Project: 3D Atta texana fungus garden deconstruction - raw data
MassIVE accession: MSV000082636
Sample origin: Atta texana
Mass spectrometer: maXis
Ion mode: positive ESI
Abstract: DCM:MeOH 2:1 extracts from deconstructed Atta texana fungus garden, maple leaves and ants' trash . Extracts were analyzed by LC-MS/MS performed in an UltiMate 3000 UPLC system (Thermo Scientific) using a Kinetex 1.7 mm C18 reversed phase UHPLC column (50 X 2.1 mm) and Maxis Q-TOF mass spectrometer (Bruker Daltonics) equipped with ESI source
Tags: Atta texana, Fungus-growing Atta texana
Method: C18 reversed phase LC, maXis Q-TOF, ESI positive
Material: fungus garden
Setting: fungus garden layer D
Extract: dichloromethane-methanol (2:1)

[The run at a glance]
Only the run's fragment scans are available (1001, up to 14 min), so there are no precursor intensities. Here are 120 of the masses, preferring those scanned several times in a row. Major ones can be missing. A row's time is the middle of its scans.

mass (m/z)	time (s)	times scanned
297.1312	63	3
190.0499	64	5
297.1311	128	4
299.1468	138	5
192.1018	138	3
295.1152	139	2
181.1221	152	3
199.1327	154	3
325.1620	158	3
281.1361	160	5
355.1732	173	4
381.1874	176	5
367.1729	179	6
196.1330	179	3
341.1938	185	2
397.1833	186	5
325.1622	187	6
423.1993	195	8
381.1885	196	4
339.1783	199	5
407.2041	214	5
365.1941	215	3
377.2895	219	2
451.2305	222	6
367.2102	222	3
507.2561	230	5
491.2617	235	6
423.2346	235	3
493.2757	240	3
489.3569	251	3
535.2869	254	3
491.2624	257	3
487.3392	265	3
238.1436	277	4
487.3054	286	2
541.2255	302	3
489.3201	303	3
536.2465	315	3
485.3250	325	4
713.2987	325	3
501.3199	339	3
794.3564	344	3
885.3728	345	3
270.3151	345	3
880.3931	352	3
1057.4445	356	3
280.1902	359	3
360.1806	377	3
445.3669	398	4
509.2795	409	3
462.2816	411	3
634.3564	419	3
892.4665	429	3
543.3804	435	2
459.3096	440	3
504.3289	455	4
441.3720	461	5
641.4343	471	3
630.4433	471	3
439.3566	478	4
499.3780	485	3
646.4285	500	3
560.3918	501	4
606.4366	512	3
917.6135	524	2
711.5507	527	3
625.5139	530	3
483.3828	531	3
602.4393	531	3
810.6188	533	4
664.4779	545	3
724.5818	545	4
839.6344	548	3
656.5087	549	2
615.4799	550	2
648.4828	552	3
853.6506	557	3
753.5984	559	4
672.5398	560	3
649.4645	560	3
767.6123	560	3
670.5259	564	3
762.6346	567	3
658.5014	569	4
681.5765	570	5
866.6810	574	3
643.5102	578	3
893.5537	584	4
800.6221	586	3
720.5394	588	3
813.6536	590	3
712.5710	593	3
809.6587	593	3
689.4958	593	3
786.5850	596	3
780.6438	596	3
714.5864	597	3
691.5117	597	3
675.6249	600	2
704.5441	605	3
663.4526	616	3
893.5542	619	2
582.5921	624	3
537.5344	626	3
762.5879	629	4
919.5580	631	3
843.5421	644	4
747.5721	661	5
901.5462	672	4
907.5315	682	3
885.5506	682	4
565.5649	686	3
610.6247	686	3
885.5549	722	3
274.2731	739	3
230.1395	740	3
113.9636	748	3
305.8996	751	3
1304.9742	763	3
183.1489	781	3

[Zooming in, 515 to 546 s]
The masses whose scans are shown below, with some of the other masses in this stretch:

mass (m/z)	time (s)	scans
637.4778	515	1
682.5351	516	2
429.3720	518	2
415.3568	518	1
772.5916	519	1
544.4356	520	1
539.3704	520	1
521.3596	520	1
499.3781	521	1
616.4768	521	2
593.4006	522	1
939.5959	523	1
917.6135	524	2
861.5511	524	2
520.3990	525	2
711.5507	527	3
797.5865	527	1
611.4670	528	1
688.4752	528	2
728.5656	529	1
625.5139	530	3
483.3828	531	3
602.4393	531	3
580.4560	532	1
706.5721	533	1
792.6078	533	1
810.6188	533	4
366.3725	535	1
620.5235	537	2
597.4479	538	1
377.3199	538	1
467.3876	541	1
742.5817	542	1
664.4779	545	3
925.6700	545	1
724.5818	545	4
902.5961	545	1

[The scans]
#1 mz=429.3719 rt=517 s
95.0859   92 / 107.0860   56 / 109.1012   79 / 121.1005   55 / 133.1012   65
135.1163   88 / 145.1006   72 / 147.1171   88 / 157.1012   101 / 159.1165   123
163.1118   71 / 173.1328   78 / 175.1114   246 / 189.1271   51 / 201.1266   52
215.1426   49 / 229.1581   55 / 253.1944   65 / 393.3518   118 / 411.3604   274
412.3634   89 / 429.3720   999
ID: [M+H]+ of C29H48O2; a weak lead is CCC(CCC(C)C1CCC2C3C(=O)C=C4CC(O)CCC4(C)C3CCC12C)C(C)C or something close to it. Estimated probability 0.51.
Peak assignments: m/z 95.0859 C7H11+; m/z 107.0860 C8H11+; m/z 109.1012 C8H13+; m/z 121.1005 C9H13+; m/z 133.1012 C10H13+; m/z 135.1163 C10H15+; m/z 145.1006 C11H13+; m/z 147.1171 C11H15+; m/z 157.1012 C12H13+; m/z 159.1165 C12H15+; m/z 163.1118 C11H15O+; m/z 173.1328 C13H17+; m/z 175.1114 C12H15O+; m/z 189.1271 C13H17O+; m/z 201.1266 C14H17O+; m/z 215.1426 C15H19O+; m/z 229.1581 C16H21O+; m/z 393.3518 C29H45+; m/z 411.3604 C29H47O+; m/z 429.3720 precursor
Structure candidates for C29H48O2 [M+H]+, most likely first: CCC(CCC(C)C1CCC2C3C(=O)C=C4CC(O)CCC4(C)C3CCC12C)C(C)C: 0.35; CCC(CCC(C)C1CCC2C3C(C=O)=C4CC(O)CCC4(C)C3CCC12C)C(C)C: 0.07; Stigmastane-3,6-dione, CCC(CCC(C)C1CCC2C3CC(=O)C4CC(=O)CCC4(C)C3CCC12C)C(C)C: 0.05; none of these: 0.53

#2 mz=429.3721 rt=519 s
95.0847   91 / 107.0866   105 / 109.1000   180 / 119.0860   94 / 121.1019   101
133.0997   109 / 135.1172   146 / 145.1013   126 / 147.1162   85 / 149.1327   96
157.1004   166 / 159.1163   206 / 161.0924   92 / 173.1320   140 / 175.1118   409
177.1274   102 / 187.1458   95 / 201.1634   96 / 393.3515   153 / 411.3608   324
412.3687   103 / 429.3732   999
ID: [M+H]+ of C29H48O2; a weak lead is CCC(CCC(C)C1CCC2C3C(=O)C=C4CC(O)CCC4(C)C3CCC12C)C(C)C or something close to it. Estimated probability 0.50.
Peak assignments: m/z 95.0847 C7H11+; m/z 119.0860 C9H11+; m/z 121.1019 C9H13+; m/z 135.1172 C10H15+; m/z 145.1013 C11H13+; m/z 147.1162 C11H15+; m/z 149.1327 C11H17+; m/z 157.1004 C12H13+; m/z 159.1163 C12H15+; m/z 173.1320 C13H17+; m/z 175.1118 C12H15O+; m/z 177.1274 C12H17O+; m/z 201.1634 C15H21+; m/z 393.3515 C29H45+; m/z 411.3608 C29H47O+; m/z 412.3687 C29H48O+•
Structure candidates for C29H48O2 [M+H]+, most likely first: CCC(CCC(C)C1CCC2C3C(=O)C=C4CC(O)CCC4(C)C3CCC12C)C(C)C: 0.24; 6alpha-hydroxystigmast-4-en-3-one, CCC(CCC(C)C1CCC2C3CC(O)C4=CC(=O)CCC4(C)C3CCC12C)C(C)C: 0.10; CCC(CCC(C)C1CCC2C3C(C=O)=C4CC(O)CCC4(C)C3CCC12C)C(C)C: 0.05; none of these: 0.61

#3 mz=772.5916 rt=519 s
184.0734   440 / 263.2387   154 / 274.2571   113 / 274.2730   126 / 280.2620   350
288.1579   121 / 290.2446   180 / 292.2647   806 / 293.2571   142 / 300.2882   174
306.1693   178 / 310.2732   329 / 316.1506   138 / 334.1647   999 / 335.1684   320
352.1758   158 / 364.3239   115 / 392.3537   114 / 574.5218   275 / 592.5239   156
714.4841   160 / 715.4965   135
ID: No formula scored well. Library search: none.

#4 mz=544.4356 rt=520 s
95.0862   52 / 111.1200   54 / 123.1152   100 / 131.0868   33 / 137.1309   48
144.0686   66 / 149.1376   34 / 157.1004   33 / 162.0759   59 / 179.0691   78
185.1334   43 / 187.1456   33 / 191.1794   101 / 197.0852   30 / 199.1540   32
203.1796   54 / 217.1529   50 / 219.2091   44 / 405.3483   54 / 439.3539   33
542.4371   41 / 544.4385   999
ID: Best ion formula, uncertain: C34H58NO4+.

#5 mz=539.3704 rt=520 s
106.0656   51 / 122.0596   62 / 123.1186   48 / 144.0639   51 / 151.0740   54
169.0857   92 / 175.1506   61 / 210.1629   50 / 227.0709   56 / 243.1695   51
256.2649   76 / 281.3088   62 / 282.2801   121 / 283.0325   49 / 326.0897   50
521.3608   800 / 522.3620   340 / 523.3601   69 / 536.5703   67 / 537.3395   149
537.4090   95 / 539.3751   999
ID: Losses from the precursor: H2O to 521.3608. Small ions: 106.0656 C7H8N+. No formula scored well. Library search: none.

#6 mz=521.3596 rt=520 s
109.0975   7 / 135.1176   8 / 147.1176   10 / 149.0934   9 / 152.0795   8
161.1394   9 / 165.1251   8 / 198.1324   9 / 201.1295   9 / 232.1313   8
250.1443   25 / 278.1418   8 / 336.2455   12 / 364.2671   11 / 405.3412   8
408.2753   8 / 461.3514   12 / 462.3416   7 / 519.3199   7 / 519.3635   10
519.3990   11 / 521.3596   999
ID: Best ion formula, uncertain: C32H50NaO4+. A better scan would help confirm this.

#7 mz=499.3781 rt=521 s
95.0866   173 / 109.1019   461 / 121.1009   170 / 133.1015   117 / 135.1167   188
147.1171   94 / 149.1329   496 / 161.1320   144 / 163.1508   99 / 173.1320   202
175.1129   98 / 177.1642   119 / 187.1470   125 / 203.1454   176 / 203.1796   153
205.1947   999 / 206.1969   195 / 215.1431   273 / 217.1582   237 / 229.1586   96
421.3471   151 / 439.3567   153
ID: Composition C32H51O4+; not identified further. Estimated probability 1.00.
Peak assignments: m/z 109.1019 C8H13+; m/z 121.1009 C9H13+; m/z 133.1015 C10H13+; m/z 135.1167 C10H15+; m/z 147.1171 C11H15+; m/z 149.1329 C11H17+; m/z 161.1320 C12H17+; m/z 173.1320 C13H17+; m/z 177.1642 C13H21+; m/z 187.1470 C14H19+; m/z 203.1796 C15H23+; m/z 205.1947 C15H25+; m/z 215.1431 C15H19O+; m/z 217.1582 C15H21O+; m/z 229.1586 C16H21O+; m/z 421.3471 C30H45O+; m/z 439.3567 C30H47O2+

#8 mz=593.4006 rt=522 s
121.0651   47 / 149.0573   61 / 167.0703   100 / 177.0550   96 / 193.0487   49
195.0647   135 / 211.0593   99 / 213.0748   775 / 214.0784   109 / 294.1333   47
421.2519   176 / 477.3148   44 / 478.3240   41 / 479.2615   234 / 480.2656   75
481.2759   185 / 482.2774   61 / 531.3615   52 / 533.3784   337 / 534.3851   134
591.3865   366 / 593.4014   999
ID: Tentatively tris(2-ethylhexyl) 2-acetyloxypropane-1,2,3-tricarboxylate, CCCCC(CC)COC(=O)CC(CC(=O)OCC(CC)CCCC)(OC(C)=O)C(=O)OCC(CC)CCCC (C32H58O8, [M+Na]+). Estimated probability 0.57. Class: Carboxylic acids and derivatives.
Peak assignments: m/z 121.0651 C8H9O+; m/z 149.0573 C7H10NaO2+; m/z 167.0703 C9H11O3+; m/z 177.0550 C10H9O3+; m/z 193.0487 C10H9O4+; m/z 195.0647 C10H11O4+; m/z 211.0593 C10H11O5+; m/z 213.0748 C10H13O5+; m/z 479.2615 C24H40NaO8+; m/z 481.2759 C24H42NaO8+; m/z 533.3784 C30H54NaO6+; m/z 593.4014 precursor
Structure candidates for C32H58O8 [M+Na]+, most likely first: tris(2-ethylhexyl) 2-acetyloxypropane-1,2,3-tricarboxylate, CCCCC(CC)COC(=O)CC(CC(=O)OCC(CC)CCCC)(OC(C)=O)C(=O)OCC(CC)CCCC: 0.57; CC(=O)OC(CC(=O)OCCCCCC(C)C)(CC(=O)OCCCCCC(C)C)C(=O)OCCCCCC(C)C: 0.06; none of these: 0.37

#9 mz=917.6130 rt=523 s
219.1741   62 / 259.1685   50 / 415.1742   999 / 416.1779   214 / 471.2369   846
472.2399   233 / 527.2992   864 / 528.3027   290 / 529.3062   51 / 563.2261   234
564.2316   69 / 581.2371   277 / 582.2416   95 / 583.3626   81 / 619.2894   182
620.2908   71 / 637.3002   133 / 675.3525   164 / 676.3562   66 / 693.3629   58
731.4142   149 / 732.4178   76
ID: Tentatively CC(C)(C)c1cc(CCC(=O)OCC(CO)(COC(=O)CCc2cc(C(C)(C)C)c(O)c(C(C)(C)C)c2)COC(=O)CCc2cc(C(C)(C)C)c(O)c(C(C)(C)C)c2)cc(C(C)(C)C)c1O (C56H84O10, [M+H]+). A better scan would help confirm this. Estimated probability 0.60.
Peak assignments: m/z 219.1741 C15H23O+; m/z 259.1685 C17H23O2+; m/z 415.1742 C23H27O7+; m/z 471.2369 C27H35O7+; m/z 527.2992 C31H43O7+; m/z 563.2261 C32H35O9+; m/z 581.2371 C32H37O10+; m/z 583.3626 C35H51O7+; m/z 619.2894 C36H43O9+; m/z 637.3002 C36H45O10+; m/z 675.3525 C40H51O9+; m/z 693.3629 C40H53O10+; m/z 731.4142 C44H59O9+
Structure candidates for C56H84O10 [M+H]+, most likely first: CC(C)(C)c1cc(CCC(=O)OCC(CO)(COC(=O)CCc2cc(C(C)(C)C)c(O)c(C(C)(C)C)c2)COC(=O)CCc2cc(C(C)(C)C)c(O)c(C(C)(C)C)c2)cc(C(C)(C)C)c1O: 0.60; none of these: 0.40

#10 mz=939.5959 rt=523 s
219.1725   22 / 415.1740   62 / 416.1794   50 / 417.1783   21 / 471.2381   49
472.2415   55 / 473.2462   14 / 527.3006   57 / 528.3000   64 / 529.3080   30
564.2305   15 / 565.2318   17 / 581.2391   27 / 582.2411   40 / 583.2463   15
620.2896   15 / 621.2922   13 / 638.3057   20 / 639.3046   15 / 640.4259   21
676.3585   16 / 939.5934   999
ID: Appears at about the same time as scan 9, and together they fit one molecule, C56H84O10, as [M+H]+ there and [M+Na]+ here. That would make the ion C56H84NaO10+.
Peak assignments: m/z 219.1725 C13H24NaO+; m/z 416.1794 C21H29NaO7+•; m/z 471.2381 C27H35O7+; m/z 527.3006 C31H43O7+; m/z 529.3080 C36H42NaO2+; m/z 564.2305 C30H37NaO9+•; m/z 581.2391 C32H37O10+; m/z 582.2411 C30H39NaO10+•; m/z 939.5934 precursor
Structure candidates for C56H84O10 [M+Na]+, most likely first: CC(C)(C)c1cc(CCC(=O)OCC(CO)(COC(=O)CCc2cc(C(C)(C)C)c(O)c(C(C)(C)C)c2)COC(=O)CCc2cc(C(C)(C)C)c(O)c(C(C)(C)C)c2)cc(C(C)(C)C)c1O: 0.38; none of these: 0.62

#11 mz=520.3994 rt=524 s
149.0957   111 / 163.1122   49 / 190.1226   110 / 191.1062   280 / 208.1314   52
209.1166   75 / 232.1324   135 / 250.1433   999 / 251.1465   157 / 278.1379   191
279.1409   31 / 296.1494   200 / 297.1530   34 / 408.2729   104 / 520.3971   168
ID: Tentative formulas, best first: C31H54NO5+, score 0.87. Under C31H54NO5+: peaks explained: 408.2729 C23H38NO5+, 296.1494 C15H22NO5+, 278.1379 C15H20NO4+, 250.1433 C14H20NO3+, 232.1324 C14H18NO2+, 209.1166 C12H17O3+, 191.1062 C12H15O2+, 190.1226 C12H16NO+, 163.1122 C11H15O+, 149.0957 C10H13O+. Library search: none.

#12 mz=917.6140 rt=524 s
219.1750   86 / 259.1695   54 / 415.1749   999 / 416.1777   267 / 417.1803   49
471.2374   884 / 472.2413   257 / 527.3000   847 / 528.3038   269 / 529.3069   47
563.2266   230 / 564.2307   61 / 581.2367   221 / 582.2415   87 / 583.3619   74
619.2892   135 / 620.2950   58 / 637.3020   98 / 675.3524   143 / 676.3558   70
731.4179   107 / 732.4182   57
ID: Tentatively CC(C)(C)c1cc(CCC(=O)OCC(CO)(COC(=O)CCc2cc(C(C)(C)C)c(O)c(C(C)(C)C)c2)COC(=O)CCc2cc(C(C)(C)C)c(O)c(C(C)(C)C)c2)cc(C(C)(C)C)c1O (C56H84O10, [M+H]+). A better scan would help confirm this. Estimated probability 0.60.
Peak assignments: m/z 219.1750 C15H23O+; m/z 259.1695 C17H23O2+; m/z 415.1749 C23H27O7+; m/z 471.2374 C27H35O7+; m/z 527.3000 C31H43O7+; m/z 563.2266 C32H35O9+; m/z 581.2367 C32H37O10+; m/z 583.3619 C35H51O7+; m/z 619.2892 C36H43O9+; m/z 637.3020 C36H45O10+; m/z 675.3524 C40H51O9+; m/z 731.4179 C44H59O9+
Structure candidates for C56H84O10 [M+H]+, most likely first: CC(C)(C)c1cc(CCC(=O)OCC(CO)(COC(=O)CCc2cc(C(C)(C)C)c(O)c(C(C)(C)C)c2)COC(=O)CCc2cc(C(C)(C)C)c(O)c(C(C)(C)C)c2)cc(C(C)(C)C)c1O: 0.60; none of these: 0.40

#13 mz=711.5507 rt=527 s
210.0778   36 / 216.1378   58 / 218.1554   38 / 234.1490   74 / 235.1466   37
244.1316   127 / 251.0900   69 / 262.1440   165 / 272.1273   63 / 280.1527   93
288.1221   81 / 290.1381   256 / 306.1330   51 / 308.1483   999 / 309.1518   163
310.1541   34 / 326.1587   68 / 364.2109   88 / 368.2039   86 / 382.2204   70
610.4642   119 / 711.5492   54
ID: Tentative formulas, best first: C40H75N2O8+, score 0.44. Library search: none.

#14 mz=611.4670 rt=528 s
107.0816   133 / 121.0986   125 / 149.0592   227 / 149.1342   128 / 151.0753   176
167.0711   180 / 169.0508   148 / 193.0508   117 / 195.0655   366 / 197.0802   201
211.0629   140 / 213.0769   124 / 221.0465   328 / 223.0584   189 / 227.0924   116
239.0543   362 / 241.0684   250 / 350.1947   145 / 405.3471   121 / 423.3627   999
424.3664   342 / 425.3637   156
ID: Best ion formula, uncertain: C39H63O5+. A better scan would help confirm this.

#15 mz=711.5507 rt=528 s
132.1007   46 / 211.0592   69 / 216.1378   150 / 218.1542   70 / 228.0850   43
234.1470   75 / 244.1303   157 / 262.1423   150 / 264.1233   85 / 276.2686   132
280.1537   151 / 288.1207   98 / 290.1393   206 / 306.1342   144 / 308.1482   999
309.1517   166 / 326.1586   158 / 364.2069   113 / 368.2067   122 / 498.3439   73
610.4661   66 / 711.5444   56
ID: Tentative formulas, best first: C40H75N2O8+, score 0.29. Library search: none.

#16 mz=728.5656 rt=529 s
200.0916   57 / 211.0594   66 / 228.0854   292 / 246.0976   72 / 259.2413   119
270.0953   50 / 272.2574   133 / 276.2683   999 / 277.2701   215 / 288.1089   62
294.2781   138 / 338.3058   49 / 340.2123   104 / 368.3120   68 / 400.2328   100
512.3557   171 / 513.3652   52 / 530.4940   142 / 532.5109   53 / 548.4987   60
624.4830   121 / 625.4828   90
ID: Lipid HexCer 35:2;O3 (C41H77NO9, [M+H]+); chains and positions are not fixed. Estimated probability 0.90.
Peak assignments: m/z 200.0916 C9H14NO4+; m/z 211.0594 C10H11O5+; m/z 228.0854 C10H14NO5+; m/z 246.0976 C10H16NO6+; m/z 259.2413 C19H31+; m/z 272.2574 C16H34NO2+; m/z 276.2683 C19H34N+; m/z 288.1089 C12H18NO7+; m/z 294.2781 C19H36NO+; m/z 338.3058 C21H40NO2+; m/z 340.2123 C18H30NO5+; m/z 400.2328 C20H34NO7+; m/z 512.3557 C28H50NO7+; m/z 530.4940 C35H64NO2+; m/z 532.5109 C35H66NO2+; m/z 624.4830 C36H66NO7+; m/z 625.4828 C40H65O5+

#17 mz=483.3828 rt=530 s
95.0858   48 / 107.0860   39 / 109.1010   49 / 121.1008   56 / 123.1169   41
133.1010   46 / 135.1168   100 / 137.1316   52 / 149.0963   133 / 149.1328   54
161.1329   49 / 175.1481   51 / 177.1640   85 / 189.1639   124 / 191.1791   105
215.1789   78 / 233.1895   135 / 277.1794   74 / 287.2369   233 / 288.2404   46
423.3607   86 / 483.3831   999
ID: [M+H]+ of C32H50O3; a weak lead is CC(=O)OC1CCC2(C)C(CCC3(C)C2C(=O)C=C2C4C(C)C(C)CCC4(C)CCC23C)C1(C)C or something close to it. Estimated probability 0.51.
Peak assignments: m/z 95.0858 C7H11+; m/z 107.0860 C8H11+; m/z 109.1010 C8H13+; m/z 121.1008 C9H13+; m/z 123.1169 C9H15+; m/z 133.1010 C10H13+; m/z 135.1168 C10H15+; m/z 137.1316 C10H17+; m/z 149.0963 C10H13O+; m/z 149.1328 C11H17+; m/z 161.1329 C12H17+; m/z 175.1481 C13H19+; m/z 177.1640 C13H21+; m/z 189.1639 C14H21+; m/z 191.1791 C14H23+; m/z 215.1789 C16H23+; m/z 233.1895 C16H25O+; m/z 277.1794 C17H25O3+; m/z 287.2369 C20H31O+; m/z 423.3607 C30H47O+; m/z 483.3831 precursor
Structure candidates for C32H50O3 [M+H]+, most likely first: CC(=O)OC1CCC2(C)C(CCC3(C)C2C(=O)C=C2C4C(C)C(C)CCC4(C)CCC23C)C1(C)C: 0.17; CC(=O)OC1CCC2(C)C(CCC3(C)C2C(=O)C=C2C4CC(C)(C)CCC4(C)CCC23C)C1(C)C: 0.09; CC(=O)OC1CCC2(C)C3=CC(=O)C4C5CC(C)(C)CCC5(C)CCC4(C)C3(C)CCC2C1(C)C: 0.04; CC(=O)OC1CCC2(C)C(CCC3(C)C2C(=O)C=C2C4C(C(C)C)CCC4(C)CCC23C)C1(C)C: 0.04; none of these: 0.66

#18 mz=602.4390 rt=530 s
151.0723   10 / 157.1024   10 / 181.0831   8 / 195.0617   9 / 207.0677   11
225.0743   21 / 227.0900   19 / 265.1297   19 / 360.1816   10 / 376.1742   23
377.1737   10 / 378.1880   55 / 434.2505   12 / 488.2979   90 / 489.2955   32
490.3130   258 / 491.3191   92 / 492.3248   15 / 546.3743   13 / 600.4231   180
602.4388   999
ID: Best ion formula, uncertain: C34H61NNaO6+. A better scan would help confirm this. Estimated probability 0.79.
Peak assignments: m/z 225.0743 C9H14NaO5+; m/z 227.0900 C11H15O5+; m/z 376.1742 C18H27NNaO6+; m/z 378.1880 C18H29NNaO6+; m/z 434.2505 C22H37NNaO6+; m/z 488.2979 C26H43NNaO6+; m/z 490.3130 C26H45NNaO6+; m/z 546.3743 C30H53NNaO6+; m/z 602.4388 precursor

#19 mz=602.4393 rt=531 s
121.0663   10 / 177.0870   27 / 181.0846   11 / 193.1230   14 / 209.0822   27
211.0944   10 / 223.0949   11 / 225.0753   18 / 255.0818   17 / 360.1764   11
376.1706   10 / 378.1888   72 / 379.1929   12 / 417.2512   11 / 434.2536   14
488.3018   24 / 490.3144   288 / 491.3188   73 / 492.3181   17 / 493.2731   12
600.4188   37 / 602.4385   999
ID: Best ion formula, uncertain: C34H61NNaO6+. Estimated probability 0.63.
Peak assignments: m/z 193.1230 C12H17O2+; m/z 225.0753 C11H13O5+; m/z 378.1888 C18H29NNaO6+; m/z 490.3144 C26H45NNaO6+; m/z 602.4385 precursor

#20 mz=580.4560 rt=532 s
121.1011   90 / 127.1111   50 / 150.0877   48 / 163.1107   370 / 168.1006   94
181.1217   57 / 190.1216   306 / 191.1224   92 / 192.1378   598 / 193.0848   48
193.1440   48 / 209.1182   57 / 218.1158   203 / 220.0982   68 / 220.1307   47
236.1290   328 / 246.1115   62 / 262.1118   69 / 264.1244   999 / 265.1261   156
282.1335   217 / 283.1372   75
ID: Best ion formula, uncertain: C34H62NO6+. This ion alone may not settle the call. Estimated probability 0.78.
Peak assignments: m/z 121.1011 C9H13+; m/z 127.1111 C8H15O+; m/z 163.1107 C11H15O+; m/z 181.1217 C11H17O2+; m/z 190.1216 C12H16NO+; m/z 192.1378 C12H18NO+; m/z 193.0848 C11H13O3+; m/z 236.1290 C13H18NO3+; m/z 246.1115 C14H16NO3+; m/z 282.1335 C14H20NO5+

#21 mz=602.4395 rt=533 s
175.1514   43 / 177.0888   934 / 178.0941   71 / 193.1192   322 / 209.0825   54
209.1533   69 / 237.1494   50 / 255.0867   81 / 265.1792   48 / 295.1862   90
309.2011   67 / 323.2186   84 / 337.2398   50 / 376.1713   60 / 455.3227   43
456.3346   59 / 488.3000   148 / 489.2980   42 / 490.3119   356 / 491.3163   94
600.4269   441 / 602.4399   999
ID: Best ion formula, uncertain: C34H61NNaO6+. A better scan would help confirm this. Estimated probability 0.81.
Peak assignments: m/z 177.0888 C9H14NaO2+; m/z 193.1192 C10H18NaO2+; m/z 209.1533 C13H21O2+; m/z 237.1494 C14H21O3+; m/z 255.0867 C12H15O6+; m/z 265.1792 C16H25O3+; m/z 295.1862 C15H28NaO4+; m/z 323.2186 C17H32NaO4+; m/z 376.1713 C18H27NNaO6+; m/z 488.3000 C26H43NNaO6+; m/z 490.3119 C26H45NNaO6+; m/z 602.4399 precursor

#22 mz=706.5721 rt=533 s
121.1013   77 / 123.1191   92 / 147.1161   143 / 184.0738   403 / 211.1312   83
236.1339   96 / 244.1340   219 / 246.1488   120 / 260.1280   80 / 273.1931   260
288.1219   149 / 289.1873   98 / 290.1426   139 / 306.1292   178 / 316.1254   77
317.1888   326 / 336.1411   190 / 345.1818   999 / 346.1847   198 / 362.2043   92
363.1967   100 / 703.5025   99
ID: Small ions: 147.1161 C11H15+, 121.1013 C9H13+. No formula scored well. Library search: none.

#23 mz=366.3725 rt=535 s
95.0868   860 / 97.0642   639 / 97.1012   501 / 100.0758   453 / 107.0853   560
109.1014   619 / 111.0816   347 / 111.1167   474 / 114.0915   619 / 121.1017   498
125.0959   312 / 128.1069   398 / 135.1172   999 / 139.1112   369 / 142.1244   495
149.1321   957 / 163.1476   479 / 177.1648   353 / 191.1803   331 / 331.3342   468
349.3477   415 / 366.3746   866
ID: Tentatively the lipid FA 24:1 amide (C24H47NO, [M+H]+). Estimated probability 0.52.
Peak assignments: m/z 97.0642 C6H9O+; m/z 97.1012 C7H13+; m/z 100.0758 C5H10NO+; m/z 107.0853 C8H11+; m/z 109.1014 C8H13+; m/z 111.1167 C8H15+; m/z 114.0915 C6H12NO+; m/z 121.1017 C9H13+; m/z 125.0959 C8H13O+; m/z 128.1069 C7H14NO+; m/z 135.1172 C10H15+; m/z 139.1112 C9H15O+; m/z 149.1321 C11H17+; m/z 163.1476 C12H19+; m/z 331.3342 C24H43+; m/z 349.3477 C24H45O+; m/z 366.3746 precursor

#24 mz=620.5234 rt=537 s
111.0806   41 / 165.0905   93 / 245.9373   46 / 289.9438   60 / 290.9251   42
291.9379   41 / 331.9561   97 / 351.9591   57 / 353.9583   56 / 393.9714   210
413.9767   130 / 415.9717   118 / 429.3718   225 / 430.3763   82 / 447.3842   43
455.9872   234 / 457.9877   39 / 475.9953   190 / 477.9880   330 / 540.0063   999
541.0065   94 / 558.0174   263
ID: Composition C38H70NO5+; not identified further. A better scan would help confirm this. Some main peaks are unassigned, so the spectrum may be mixed.

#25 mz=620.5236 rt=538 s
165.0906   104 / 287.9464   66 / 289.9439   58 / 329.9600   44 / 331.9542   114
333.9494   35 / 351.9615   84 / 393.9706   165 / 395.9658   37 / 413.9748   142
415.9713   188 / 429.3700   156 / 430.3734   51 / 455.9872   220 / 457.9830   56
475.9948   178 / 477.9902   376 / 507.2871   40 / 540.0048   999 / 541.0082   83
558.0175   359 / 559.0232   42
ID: Composition C38H70NO5+; not identified further. A better scan would help confirm this. Some main peaks are unassigned, so the spectrum may be mixed.

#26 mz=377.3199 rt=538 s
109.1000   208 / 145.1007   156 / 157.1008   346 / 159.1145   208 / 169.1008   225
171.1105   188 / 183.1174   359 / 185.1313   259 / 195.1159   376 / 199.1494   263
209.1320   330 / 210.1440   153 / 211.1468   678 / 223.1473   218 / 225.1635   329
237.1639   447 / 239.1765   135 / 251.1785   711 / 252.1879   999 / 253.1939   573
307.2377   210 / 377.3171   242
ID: Best ion formula, uncertain: C28H41+. Estimated probability 0.73.
Peak assignments: m/z 145.1007 C11H13+; m/z 157.1008 C12H13+; m/z 169.1008 C13H13+; m/z 183.1174 C14H15+; m/z 195.1159 C15H15+; m/z 209.1320 C16H17+; m/z 223.1473 C17H19+; m/z 225.1635 C17H21+; m/z 237.1639 C18H21+; m/z 251.1785 C19H23+; m/z 252.1879 C19H24+•; m/z 253.1939 C19H25+; m/z 377.3171 precursor
Structure candidates, most likely first: CC(C)C(C)C=CC(C)C1CC=C2C3=C(CCC21C)C1(C)CCC(O)CC1=CC3 as [M+H-H2O]+: 0.08; CC(C)C(C)C=CC(C)C1CCC2C3=CC=C4C=CCCC4(C)C3=CCC21C as [M+H]+: 0.07; none of these: 0.85

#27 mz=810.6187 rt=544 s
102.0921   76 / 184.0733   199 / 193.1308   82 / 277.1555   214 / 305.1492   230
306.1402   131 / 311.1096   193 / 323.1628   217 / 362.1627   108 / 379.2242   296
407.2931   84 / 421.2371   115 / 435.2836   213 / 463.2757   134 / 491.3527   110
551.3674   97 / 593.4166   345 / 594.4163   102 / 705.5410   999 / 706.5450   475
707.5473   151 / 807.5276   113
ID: Small ions: 102.0921 C5H12NO+. No formula scored well. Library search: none.

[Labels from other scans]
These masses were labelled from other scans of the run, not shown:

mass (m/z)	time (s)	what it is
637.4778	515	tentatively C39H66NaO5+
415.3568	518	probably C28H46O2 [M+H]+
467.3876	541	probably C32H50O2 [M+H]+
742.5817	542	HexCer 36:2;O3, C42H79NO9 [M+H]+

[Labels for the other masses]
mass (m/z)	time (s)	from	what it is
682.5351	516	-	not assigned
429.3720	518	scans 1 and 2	tentatively CCC(CCC(C)C1CCC2C3C(=O)C=C4CC(O)CCC4(C)C3CCC12C)C(C)C or an isomer, C29H48O2 [M+H]+
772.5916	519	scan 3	not assigned
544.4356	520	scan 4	tentatively C34H58NO4+
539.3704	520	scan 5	not assigned
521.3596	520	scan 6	tentatively C32H50NaO4+
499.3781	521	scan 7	C32H51O4+
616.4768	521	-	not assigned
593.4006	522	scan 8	tentatively tris(2-ethylhexyl) 2-acetyloxypropane-1,2,3-tricarboxylate, C32H58O8 [M+Na]+, usually a lab contaminant
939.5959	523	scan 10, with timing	probably [M+Na]+ of the molecule that gives 917.6135 (C56H84O10), usually a lab contaminant
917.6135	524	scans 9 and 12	tentatively CC(C)(C)c1cc(CCC(=O)OCC(CO)(COC(=O)CCc2cc(C(C)(C)C)c(O)c(C(C)(C)C)c2)COC(=O)CCc2cc(C(C)(C)C)c(O)c(C(C)(C)C)c2)cc(C(C)(C)C)c1O, C56H84O10 [M+H]+, usually a lab contaminant
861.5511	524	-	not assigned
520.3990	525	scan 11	not assigned
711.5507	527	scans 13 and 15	not assigned
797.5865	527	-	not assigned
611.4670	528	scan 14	tentatively C39H63O5+
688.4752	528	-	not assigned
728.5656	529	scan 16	HexCer 35:2;O3, C41H77NO9 [M+H]+
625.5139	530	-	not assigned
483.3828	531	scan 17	tentatively CC(=O)OC1CCC2(C)C(CCC3(C)C2C(=O)C=C2C4C(C)C(C)CCC4(C)CCC23C)C1(C)C or an isomer, C32H50O3 [M+H]+
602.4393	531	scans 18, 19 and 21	tentatively C34H61NNaO6+
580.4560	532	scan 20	tentatively C34H62NO6+
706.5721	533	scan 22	not assigned
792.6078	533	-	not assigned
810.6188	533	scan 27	not assigned
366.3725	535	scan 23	tentatively FA 24:1 amide, C24H47NO [M+H]+, usually a lab contaminant
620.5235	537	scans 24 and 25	probably C38H70NO5+ (the spectrum may be mixed)
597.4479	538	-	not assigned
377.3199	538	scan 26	tentatively C28H41+
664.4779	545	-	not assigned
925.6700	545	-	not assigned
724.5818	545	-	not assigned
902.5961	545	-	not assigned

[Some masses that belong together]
- At 524 s, 2 masses probably come from one molecule, tentatively CC(C)(C)c1cc(CCC(=O)OCC(CO)(COC(=O)CCc2cc(C(C)(C)C)c(O)c(C(C)(C)C)c2)COC(=O)CCc2cc(C(C)(C)C)c(O)c(C(C)(C)C)c2)cc(C(C)(C)C)c1O (C56H84O10), usually a lab contaminant: 917.6135 [M+H]+ and 939.5959 [M+Na]+.